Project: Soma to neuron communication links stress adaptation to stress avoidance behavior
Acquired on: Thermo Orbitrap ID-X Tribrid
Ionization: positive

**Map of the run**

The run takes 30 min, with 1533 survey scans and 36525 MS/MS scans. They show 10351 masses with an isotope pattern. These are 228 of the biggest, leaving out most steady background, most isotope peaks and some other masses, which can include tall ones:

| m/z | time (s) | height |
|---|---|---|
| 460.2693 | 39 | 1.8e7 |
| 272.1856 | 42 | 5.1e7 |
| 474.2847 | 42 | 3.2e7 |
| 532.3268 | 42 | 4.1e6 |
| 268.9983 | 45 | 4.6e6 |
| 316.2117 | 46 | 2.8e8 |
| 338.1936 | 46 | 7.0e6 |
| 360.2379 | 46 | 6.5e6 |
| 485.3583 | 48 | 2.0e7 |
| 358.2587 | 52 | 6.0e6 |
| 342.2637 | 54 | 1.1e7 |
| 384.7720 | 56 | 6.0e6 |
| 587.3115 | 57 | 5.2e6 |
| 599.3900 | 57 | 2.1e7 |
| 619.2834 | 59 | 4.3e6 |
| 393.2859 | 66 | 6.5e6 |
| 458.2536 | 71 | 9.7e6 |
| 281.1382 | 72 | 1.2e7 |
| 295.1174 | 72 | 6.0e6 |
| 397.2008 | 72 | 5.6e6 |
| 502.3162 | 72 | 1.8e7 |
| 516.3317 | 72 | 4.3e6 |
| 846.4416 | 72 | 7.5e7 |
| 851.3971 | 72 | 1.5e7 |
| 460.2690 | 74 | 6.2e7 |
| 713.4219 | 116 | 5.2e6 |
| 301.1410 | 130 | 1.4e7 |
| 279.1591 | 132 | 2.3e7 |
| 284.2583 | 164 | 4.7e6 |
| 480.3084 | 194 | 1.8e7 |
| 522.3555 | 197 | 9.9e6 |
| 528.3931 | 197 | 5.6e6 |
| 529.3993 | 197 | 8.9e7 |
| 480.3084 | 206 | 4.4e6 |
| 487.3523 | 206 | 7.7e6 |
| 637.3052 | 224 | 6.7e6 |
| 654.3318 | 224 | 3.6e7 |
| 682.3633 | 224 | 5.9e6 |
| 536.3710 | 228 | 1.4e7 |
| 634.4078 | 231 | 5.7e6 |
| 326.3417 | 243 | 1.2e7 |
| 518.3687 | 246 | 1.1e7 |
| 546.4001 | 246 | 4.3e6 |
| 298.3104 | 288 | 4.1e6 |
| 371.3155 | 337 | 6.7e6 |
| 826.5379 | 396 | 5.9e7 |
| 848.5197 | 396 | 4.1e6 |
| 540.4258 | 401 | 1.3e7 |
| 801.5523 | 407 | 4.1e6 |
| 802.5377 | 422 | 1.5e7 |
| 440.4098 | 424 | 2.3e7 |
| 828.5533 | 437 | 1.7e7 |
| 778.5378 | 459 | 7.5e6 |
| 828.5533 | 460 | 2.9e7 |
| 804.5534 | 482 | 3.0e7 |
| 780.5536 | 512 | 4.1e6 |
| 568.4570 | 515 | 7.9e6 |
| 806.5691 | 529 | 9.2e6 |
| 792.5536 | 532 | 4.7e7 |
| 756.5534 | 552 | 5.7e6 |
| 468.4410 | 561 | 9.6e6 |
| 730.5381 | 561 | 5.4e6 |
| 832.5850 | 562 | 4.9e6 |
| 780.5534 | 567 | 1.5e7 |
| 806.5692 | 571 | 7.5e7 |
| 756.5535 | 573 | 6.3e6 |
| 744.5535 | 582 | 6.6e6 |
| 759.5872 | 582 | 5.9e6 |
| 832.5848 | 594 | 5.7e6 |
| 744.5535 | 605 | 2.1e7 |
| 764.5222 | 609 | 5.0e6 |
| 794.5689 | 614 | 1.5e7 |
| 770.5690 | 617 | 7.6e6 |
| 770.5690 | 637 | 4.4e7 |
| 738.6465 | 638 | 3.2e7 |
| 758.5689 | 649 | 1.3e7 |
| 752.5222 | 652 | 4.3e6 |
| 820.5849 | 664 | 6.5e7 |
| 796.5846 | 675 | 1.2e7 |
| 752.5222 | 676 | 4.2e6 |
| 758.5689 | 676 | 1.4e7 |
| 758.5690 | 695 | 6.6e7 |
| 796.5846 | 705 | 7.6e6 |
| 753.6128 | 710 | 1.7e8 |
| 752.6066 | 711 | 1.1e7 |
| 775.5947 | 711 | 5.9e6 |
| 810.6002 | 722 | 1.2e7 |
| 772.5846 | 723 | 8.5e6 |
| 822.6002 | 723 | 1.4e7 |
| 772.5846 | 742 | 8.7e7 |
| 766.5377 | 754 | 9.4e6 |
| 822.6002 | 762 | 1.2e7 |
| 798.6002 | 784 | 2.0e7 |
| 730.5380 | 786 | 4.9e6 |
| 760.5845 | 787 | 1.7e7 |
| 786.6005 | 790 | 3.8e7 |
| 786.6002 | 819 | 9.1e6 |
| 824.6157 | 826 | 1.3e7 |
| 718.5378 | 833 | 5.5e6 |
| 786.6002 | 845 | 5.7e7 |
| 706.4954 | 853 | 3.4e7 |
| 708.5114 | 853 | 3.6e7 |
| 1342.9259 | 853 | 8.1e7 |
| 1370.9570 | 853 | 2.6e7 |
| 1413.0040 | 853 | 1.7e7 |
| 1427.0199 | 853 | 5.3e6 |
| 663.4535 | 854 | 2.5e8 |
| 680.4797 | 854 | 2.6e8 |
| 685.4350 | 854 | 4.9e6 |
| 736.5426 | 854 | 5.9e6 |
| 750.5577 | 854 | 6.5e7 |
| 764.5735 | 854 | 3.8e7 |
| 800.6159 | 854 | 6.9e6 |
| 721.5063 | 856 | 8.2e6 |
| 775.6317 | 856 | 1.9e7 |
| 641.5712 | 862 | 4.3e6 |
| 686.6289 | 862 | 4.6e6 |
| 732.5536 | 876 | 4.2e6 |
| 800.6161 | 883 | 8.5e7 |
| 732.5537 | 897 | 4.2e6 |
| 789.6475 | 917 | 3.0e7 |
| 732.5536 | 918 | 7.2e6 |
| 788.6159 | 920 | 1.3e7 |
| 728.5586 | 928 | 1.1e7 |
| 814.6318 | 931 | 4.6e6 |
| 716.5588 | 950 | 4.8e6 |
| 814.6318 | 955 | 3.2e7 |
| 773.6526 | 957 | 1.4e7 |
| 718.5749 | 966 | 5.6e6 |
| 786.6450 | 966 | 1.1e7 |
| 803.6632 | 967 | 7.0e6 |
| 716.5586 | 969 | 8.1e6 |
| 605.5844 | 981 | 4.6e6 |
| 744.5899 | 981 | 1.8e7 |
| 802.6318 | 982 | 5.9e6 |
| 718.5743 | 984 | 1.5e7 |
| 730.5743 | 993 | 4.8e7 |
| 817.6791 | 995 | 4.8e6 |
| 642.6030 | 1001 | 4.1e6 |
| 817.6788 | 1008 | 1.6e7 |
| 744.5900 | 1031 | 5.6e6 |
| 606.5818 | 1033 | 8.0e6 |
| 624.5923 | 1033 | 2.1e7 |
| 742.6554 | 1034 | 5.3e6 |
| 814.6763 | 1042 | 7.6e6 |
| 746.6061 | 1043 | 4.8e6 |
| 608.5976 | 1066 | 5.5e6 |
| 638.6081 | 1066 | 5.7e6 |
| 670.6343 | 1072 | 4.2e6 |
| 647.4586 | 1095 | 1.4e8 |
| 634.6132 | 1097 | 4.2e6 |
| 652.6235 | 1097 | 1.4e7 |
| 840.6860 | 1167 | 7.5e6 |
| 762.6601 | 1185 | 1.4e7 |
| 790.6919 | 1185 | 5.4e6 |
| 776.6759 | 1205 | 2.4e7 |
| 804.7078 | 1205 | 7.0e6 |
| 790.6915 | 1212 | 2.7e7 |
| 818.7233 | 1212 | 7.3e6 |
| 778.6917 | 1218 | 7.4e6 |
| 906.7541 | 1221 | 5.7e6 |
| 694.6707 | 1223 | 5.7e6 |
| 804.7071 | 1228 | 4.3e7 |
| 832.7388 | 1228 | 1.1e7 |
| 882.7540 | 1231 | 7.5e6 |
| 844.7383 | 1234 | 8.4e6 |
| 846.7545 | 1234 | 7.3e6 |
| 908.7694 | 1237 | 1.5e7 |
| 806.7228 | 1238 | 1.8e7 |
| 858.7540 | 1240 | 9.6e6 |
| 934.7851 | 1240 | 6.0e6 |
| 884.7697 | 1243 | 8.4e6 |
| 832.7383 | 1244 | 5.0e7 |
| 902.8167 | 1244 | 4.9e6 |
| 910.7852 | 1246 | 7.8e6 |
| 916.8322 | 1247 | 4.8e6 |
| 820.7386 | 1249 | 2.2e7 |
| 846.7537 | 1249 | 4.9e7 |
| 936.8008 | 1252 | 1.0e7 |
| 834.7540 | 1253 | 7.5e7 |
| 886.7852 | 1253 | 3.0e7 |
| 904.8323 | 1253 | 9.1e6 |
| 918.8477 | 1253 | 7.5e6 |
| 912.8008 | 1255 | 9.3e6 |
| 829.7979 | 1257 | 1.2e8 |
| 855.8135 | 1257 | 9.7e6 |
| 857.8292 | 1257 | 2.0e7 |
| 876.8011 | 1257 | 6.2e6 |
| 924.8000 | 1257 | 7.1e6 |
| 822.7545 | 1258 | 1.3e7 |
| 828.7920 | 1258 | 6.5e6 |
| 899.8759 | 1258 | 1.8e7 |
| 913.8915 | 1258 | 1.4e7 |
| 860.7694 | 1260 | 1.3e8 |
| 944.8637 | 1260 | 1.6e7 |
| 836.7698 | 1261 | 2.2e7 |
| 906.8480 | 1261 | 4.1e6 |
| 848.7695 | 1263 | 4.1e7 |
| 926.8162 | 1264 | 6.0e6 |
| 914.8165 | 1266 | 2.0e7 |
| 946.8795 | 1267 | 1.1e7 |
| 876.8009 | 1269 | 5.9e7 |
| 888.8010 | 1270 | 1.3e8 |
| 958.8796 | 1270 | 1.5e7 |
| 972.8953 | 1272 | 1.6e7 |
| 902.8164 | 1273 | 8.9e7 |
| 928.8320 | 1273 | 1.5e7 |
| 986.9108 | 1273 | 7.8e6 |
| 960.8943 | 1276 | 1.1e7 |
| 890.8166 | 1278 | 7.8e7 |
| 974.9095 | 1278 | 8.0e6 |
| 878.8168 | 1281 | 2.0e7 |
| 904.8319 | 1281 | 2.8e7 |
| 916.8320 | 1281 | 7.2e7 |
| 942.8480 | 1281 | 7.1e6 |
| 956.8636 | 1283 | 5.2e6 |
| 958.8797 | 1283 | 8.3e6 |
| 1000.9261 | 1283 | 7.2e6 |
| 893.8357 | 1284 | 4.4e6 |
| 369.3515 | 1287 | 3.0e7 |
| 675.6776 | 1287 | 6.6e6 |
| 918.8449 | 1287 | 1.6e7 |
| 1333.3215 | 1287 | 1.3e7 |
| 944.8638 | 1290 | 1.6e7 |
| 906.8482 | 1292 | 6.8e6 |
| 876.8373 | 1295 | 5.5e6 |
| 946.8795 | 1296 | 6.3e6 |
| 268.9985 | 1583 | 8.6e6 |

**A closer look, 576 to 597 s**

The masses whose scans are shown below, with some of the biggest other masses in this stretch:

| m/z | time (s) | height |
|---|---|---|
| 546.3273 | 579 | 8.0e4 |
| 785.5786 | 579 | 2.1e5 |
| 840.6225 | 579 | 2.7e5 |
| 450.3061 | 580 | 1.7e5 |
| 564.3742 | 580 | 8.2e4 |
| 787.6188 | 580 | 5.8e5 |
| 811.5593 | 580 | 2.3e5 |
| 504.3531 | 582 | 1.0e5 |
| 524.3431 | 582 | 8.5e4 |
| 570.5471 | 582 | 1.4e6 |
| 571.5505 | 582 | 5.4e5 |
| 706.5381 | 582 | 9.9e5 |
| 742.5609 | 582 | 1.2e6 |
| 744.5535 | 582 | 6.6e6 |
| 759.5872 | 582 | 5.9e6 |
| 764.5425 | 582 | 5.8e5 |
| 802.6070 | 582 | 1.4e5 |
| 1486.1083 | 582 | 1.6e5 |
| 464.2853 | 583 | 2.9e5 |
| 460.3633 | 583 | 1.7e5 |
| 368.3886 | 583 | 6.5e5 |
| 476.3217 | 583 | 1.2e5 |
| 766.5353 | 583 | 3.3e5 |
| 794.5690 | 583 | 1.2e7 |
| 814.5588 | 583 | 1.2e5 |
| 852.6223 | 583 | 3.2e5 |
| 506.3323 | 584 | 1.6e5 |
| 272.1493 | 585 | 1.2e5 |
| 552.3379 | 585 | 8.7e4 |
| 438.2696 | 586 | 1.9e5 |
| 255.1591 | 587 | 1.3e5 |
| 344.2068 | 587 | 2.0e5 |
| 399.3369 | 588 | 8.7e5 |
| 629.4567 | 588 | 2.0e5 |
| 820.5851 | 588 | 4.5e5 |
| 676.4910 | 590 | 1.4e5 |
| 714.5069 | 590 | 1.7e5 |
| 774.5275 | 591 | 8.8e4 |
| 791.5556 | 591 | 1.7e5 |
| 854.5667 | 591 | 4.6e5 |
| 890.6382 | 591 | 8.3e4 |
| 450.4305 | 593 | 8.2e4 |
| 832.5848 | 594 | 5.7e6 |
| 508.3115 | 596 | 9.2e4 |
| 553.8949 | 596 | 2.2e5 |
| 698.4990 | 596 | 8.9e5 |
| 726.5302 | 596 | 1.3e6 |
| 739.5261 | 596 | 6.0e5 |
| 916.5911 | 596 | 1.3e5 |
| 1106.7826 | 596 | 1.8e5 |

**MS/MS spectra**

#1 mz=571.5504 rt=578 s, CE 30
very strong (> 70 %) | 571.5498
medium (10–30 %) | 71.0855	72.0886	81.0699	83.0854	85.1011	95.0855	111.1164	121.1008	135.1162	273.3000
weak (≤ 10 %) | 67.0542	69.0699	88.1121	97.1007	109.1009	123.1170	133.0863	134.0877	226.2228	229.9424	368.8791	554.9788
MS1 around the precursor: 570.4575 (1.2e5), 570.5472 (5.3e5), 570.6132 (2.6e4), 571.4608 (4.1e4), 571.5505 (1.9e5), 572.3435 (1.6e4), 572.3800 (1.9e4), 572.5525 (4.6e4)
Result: Low-mass fragments fit 135.1162 C10H15+, 123.1170 C9H15+, 121.1008 C9H13+, 111.1164 C8H15+, 109.1009 C8H13+, 97.1007 C7H13+, 95.0855 C7H11+, 88.1121 C5H14N+, 85.1011 C6H13+, 83.0854 C6H11+, 81.0699 C6H9+, 71.0855 C5H11+, 69.0699 C5H9+, 67.0542 C5H7+. Formula: undetermined. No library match.

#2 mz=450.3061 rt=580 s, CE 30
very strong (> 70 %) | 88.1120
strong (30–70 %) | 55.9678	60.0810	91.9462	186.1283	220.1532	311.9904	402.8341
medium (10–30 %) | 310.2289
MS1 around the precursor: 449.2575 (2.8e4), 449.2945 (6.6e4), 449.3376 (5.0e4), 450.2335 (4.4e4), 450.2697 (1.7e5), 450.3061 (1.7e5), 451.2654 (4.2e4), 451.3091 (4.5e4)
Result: Best ion formula, uncertain: C22H44NO8+. This ion alone may not settle the call. The spectrum may be mixed.
Annotated peaks: 60.0810 = C3H10N+; 88.1120 = C5H14N+; 186.1283 = C13H16N+; 220.1532 = C10H22NO4+

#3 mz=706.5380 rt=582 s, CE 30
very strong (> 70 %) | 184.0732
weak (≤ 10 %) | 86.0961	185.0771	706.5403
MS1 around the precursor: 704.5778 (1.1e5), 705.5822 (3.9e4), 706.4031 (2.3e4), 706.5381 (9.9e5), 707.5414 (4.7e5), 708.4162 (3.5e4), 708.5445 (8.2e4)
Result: C38H77NO8P+; most likely C38H76NO8P as [M+H]+. No structure assigned.
Annotated peaks: 184.0732 = C5H15NO4P+; 706.5403 = C38H77NO8P+ (precursor)

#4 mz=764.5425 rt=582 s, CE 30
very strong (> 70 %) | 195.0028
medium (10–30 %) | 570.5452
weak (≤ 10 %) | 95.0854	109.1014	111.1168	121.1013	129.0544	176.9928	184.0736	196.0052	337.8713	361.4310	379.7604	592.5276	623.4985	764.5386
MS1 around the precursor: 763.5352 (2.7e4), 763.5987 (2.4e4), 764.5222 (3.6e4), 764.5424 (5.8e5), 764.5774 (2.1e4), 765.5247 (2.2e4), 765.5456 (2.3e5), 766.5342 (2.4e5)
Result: Best ion formula, uncertain: C40H79NO10P+. This scan alone may not settle the call.

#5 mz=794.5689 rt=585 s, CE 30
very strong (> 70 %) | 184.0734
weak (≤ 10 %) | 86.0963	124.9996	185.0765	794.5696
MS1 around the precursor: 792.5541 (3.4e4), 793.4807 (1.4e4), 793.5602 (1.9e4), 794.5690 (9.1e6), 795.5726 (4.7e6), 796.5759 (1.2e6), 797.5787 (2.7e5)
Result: C45H81NO8P+; most likely C45H80NO8P as [M+H]+. No structure assigned. Likely class: Glycerophospholipids.
Annotated peaks: 184.0734 = C5H15NO4P+; 794.5696 = C45H81NO8P+ (precursor)

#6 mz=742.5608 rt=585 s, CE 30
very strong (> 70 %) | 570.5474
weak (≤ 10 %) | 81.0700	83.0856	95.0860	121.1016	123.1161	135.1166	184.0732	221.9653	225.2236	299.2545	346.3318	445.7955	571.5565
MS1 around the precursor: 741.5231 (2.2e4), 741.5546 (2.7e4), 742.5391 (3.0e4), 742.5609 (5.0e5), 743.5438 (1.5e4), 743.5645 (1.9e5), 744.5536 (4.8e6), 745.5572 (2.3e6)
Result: Low-mass fragments fit 135.1166 C10H15+, 81.0700 C6H9+. Formula: undetermined. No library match.

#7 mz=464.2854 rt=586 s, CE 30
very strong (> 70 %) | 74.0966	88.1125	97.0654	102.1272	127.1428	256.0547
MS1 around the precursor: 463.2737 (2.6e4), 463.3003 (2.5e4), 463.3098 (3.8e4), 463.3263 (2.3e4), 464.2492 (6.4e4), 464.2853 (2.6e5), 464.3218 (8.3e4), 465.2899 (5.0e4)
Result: Best ion formula, uncertain: C22H42NO9+. This ion alone may not settle the call.
Annotated peaks: 74.0966 = C4H12N+; 88.1125 = C5H14N+; 97.0654 = C6H9O+; 102.1272 = C6H16N+

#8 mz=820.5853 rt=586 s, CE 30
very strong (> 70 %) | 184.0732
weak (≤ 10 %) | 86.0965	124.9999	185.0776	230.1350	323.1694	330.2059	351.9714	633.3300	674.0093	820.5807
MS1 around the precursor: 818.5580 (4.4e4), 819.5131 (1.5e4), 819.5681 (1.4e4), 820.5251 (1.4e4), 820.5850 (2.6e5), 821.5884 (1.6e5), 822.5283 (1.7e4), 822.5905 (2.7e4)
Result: Composition C47H83NO8P+; not identified further. Likely class: Glycerophospholipids.
Annotated peaks: 86.0965 = C5H12N+; 184.0732 = C5H15NO4P+; 820.5807 = C47H83NO8P+ (precursor)

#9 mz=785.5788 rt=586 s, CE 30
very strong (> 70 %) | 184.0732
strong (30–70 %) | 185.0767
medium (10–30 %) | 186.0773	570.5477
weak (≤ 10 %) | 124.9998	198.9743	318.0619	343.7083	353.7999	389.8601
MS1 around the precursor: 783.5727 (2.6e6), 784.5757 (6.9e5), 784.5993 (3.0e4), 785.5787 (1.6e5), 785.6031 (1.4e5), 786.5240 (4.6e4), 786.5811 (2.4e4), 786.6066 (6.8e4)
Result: Best ion formula, uncertain: C43H82N2O8P+. The spectrum may be mixed.
Annotated peaks: 184.0732 = C5H15NO4P+; 198.9743 = C2H4N2O7P+

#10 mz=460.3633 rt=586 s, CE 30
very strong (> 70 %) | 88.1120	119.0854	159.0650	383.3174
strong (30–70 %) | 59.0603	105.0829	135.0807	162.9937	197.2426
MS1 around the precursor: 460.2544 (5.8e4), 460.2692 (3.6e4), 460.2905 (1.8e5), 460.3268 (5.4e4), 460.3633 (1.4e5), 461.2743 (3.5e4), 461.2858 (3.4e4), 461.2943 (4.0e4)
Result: Composition C25H50NO6+; not identified further. This scan alone may not settle the call. The spectrum may be mixed.
Annotated peaks: 119.0854 = C9H11+; 135.0807 = C9H11O+; 159.0650 = C7H11O4+

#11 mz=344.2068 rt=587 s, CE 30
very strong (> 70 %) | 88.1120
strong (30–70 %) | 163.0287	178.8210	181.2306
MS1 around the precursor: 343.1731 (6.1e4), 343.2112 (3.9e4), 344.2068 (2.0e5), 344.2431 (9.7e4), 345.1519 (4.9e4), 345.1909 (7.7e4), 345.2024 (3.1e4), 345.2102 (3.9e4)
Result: Best ion formula, uncertain: C17H30NO6+. This ion alone may not settle the call. Much of the strong signal is not assigned to this ion.

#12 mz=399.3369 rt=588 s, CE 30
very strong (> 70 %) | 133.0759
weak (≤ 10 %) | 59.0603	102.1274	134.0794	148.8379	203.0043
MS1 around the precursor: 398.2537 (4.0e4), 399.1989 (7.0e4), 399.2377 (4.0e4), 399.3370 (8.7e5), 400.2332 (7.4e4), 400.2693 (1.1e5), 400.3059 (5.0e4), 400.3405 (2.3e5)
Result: Composition C26H43N2O+; not identified further.
Annotated peaks: 133.0759 = C8H9N2+

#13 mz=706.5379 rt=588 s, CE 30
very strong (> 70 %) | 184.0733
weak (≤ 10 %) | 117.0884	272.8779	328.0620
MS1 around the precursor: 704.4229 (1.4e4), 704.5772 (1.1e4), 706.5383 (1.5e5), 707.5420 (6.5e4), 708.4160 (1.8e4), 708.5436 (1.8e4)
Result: Probably PC 30:0, C38H76NO8P, as [M+H]+.
Annotated peaks: 184.0733 = C5H15NO4P+

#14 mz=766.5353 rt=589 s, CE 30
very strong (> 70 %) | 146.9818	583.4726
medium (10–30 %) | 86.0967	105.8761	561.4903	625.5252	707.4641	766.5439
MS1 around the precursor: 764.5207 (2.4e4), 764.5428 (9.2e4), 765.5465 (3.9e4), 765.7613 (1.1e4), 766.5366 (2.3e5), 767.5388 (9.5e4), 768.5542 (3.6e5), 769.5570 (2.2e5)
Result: C41H78NNaO8P+; most likely C41H78NO8P as [M+Na]+. No structure assigned.
Annotated peaks: 86.0967 = C5H12N+; 146.9818 = C2H5NaO4P+; 561.4903 = C39H63NO+•; 583.4726 = C38H63O4+

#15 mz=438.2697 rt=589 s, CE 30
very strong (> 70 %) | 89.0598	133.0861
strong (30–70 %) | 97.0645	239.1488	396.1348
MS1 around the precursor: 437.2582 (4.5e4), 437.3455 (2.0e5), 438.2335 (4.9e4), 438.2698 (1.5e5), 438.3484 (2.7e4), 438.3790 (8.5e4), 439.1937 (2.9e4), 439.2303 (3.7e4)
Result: Best ion formula, uncertain: C20H40NO9+. This spectrum alone may not be enough to confirm it. The spectrum may be mixed.
Annotated peaks: 89.0598 = C4H9O2+; 97.0645 = C6H9O+; 133.0861 = C6H13O3+; 239.1488 = C10H23O6+

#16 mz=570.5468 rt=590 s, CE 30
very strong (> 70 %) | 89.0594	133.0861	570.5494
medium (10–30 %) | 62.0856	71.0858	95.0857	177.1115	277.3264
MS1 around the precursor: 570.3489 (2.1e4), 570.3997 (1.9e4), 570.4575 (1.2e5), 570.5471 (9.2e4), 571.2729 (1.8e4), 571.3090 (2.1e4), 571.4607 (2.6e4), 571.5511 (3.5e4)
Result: Low-mass fragments fit 133.0861 C6H13O3+, 95.0857 C7H11+, 89.0594 C4H9O2+, 71.0858 C5H11+. Possible markers: 133.0861 (polyethylene glycol unit), 89.0594 (polyethylene glycol unit). Formula: undetermined. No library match. The spectrum may be mixed.

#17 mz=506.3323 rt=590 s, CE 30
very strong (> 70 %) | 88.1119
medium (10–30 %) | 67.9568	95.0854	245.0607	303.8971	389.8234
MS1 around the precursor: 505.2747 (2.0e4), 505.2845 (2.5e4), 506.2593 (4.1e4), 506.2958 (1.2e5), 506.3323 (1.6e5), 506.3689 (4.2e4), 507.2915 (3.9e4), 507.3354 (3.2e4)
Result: Low-mass fragments fit 95.0854 C7H11+, 88.1119 C5H14N+. Formula: undetermined. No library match. The spectrum may be mixed.

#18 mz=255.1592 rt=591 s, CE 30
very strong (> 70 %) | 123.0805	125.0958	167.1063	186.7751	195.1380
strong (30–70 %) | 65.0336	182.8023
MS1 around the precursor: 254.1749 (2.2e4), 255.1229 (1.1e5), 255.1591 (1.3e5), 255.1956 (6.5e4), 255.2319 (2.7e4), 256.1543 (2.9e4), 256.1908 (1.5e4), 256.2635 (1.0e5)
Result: Best ion formula, uncertain: C14H23O4+. This scan alone may not settle the call. The spectrum may be mixed.
Annotated peaks: 123.0805 = C8H11O+; 125.0958 = C8H13O+; 167.1063 = C10H15O2+ loss of C4H8O2; 195.1380 = C12H19O2+ loss of C2H4O2

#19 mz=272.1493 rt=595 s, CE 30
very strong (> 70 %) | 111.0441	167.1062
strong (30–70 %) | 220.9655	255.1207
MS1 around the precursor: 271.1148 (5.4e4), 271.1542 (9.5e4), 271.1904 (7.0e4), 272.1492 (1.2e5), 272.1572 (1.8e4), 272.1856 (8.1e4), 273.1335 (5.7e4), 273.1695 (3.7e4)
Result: Best ion formula, uncertain: C13H22NO5+. This scan alone may not settle the call. The spectrum may be mixed.
Annotated peaks: 111.0441 = C6H7O2+; 167.1062 = C10H15O2+

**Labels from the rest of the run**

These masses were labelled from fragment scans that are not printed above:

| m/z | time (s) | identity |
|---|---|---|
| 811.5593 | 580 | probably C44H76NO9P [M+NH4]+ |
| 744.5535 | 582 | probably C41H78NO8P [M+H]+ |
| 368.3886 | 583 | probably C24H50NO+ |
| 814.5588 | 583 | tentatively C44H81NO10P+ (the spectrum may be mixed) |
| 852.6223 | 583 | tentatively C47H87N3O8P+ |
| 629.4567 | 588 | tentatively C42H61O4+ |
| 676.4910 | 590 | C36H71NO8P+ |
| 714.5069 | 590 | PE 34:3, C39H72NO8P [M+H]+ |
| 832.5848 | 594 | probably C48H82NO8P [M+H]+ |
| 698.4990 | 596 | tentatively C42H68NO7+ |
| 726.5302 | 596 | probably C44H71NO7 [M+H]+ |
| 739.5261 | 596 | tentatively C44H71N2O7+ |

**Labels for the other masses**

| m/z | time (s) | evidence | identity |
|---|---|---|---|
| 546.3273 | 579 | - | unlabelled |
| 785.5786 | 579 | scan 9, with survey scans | probably an isotope peak of 782.5691, and not the ion that its scan alone suggests |
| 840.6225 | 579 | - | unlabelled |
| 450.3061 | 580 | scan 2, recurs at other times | tentatively C22H44NO8+ (the spectrum may be mixed) (perhaps background, or a peak's tail) |
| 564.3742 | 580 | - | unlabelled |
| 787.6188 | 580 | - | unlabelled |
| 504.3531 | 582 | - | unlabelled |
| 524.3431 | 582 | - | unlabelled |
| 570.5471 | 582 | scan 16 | unlabelled |
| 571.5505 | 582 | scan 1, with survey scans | probably an isotope peak of 570.5471 |
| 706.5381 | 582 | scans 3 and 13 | likely PC 30:0, C38H76NO8P [M+H]+ |
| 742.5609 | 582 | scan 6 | unlabelled |
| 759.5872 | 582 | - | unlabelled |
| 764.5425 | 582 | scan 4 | tentatively C40H79NO10P+ |
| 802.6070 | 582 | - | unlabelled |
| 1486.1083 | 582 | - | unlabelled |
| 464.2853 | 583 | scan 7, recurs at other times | tentatively C22H42NO9+ (perhaps background, or a peak's tail) |
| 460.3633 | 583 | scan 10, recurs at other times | probably C25H50NO6+ (the spectrum may be mixed) (perhaps background, or a peak's tail) |
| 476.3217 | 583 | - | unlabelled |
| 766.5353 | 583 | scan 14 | probably C41H78NO8P [M+Na]+ |
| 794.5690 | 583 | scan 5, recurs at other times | probably C45H80NO8P [M+H]+ (perhaps background, or a peak's tail) |
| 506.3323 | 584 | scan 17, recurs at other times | unlabelled (perhaps background, or a peak's tail) |
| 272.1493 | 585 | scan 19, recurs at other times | tentatively C13H22NO5+ (the spectrum may be mixed) (perhaps background, or a peak's tail) |
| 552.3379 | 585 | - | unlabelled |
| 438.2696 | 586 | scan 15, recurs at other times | tentatively C20H40NO9+ (the spectrum may be mixed) (perhaps background, or a peak's tail) |
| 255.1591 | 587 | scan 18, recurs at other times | tentatively C14H23O4+ (the spectrum may be mixed) (perhaps background, or a peak's tail) |
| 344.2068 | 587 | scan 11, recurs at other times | tentatively C17H30NO6+ (the spectrum may be mixed) (perhaps background, or a peak's tail) |
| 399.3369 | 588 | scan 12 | C26H43N2O+ |
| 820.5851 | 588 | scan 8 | C47H83NO8P+ |
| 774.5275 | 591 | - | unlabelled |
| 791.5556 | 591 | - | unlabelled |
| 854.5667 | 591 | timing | probably [M+Na]+ of the molecule that gives 832.5848 (C48H82NO8P) |
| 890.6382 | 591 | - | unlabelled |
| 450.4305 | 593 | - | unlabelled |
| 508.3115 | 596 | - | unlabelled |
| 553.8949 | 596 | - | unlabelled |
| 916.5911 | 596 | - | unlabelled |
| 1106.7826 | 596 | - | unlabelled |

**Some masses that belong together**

- At 594 s, 2 masses probably come from one molecule, C48H82NO8P: 832.5848 [M+H]+ and 854.5667 [M+Na]+.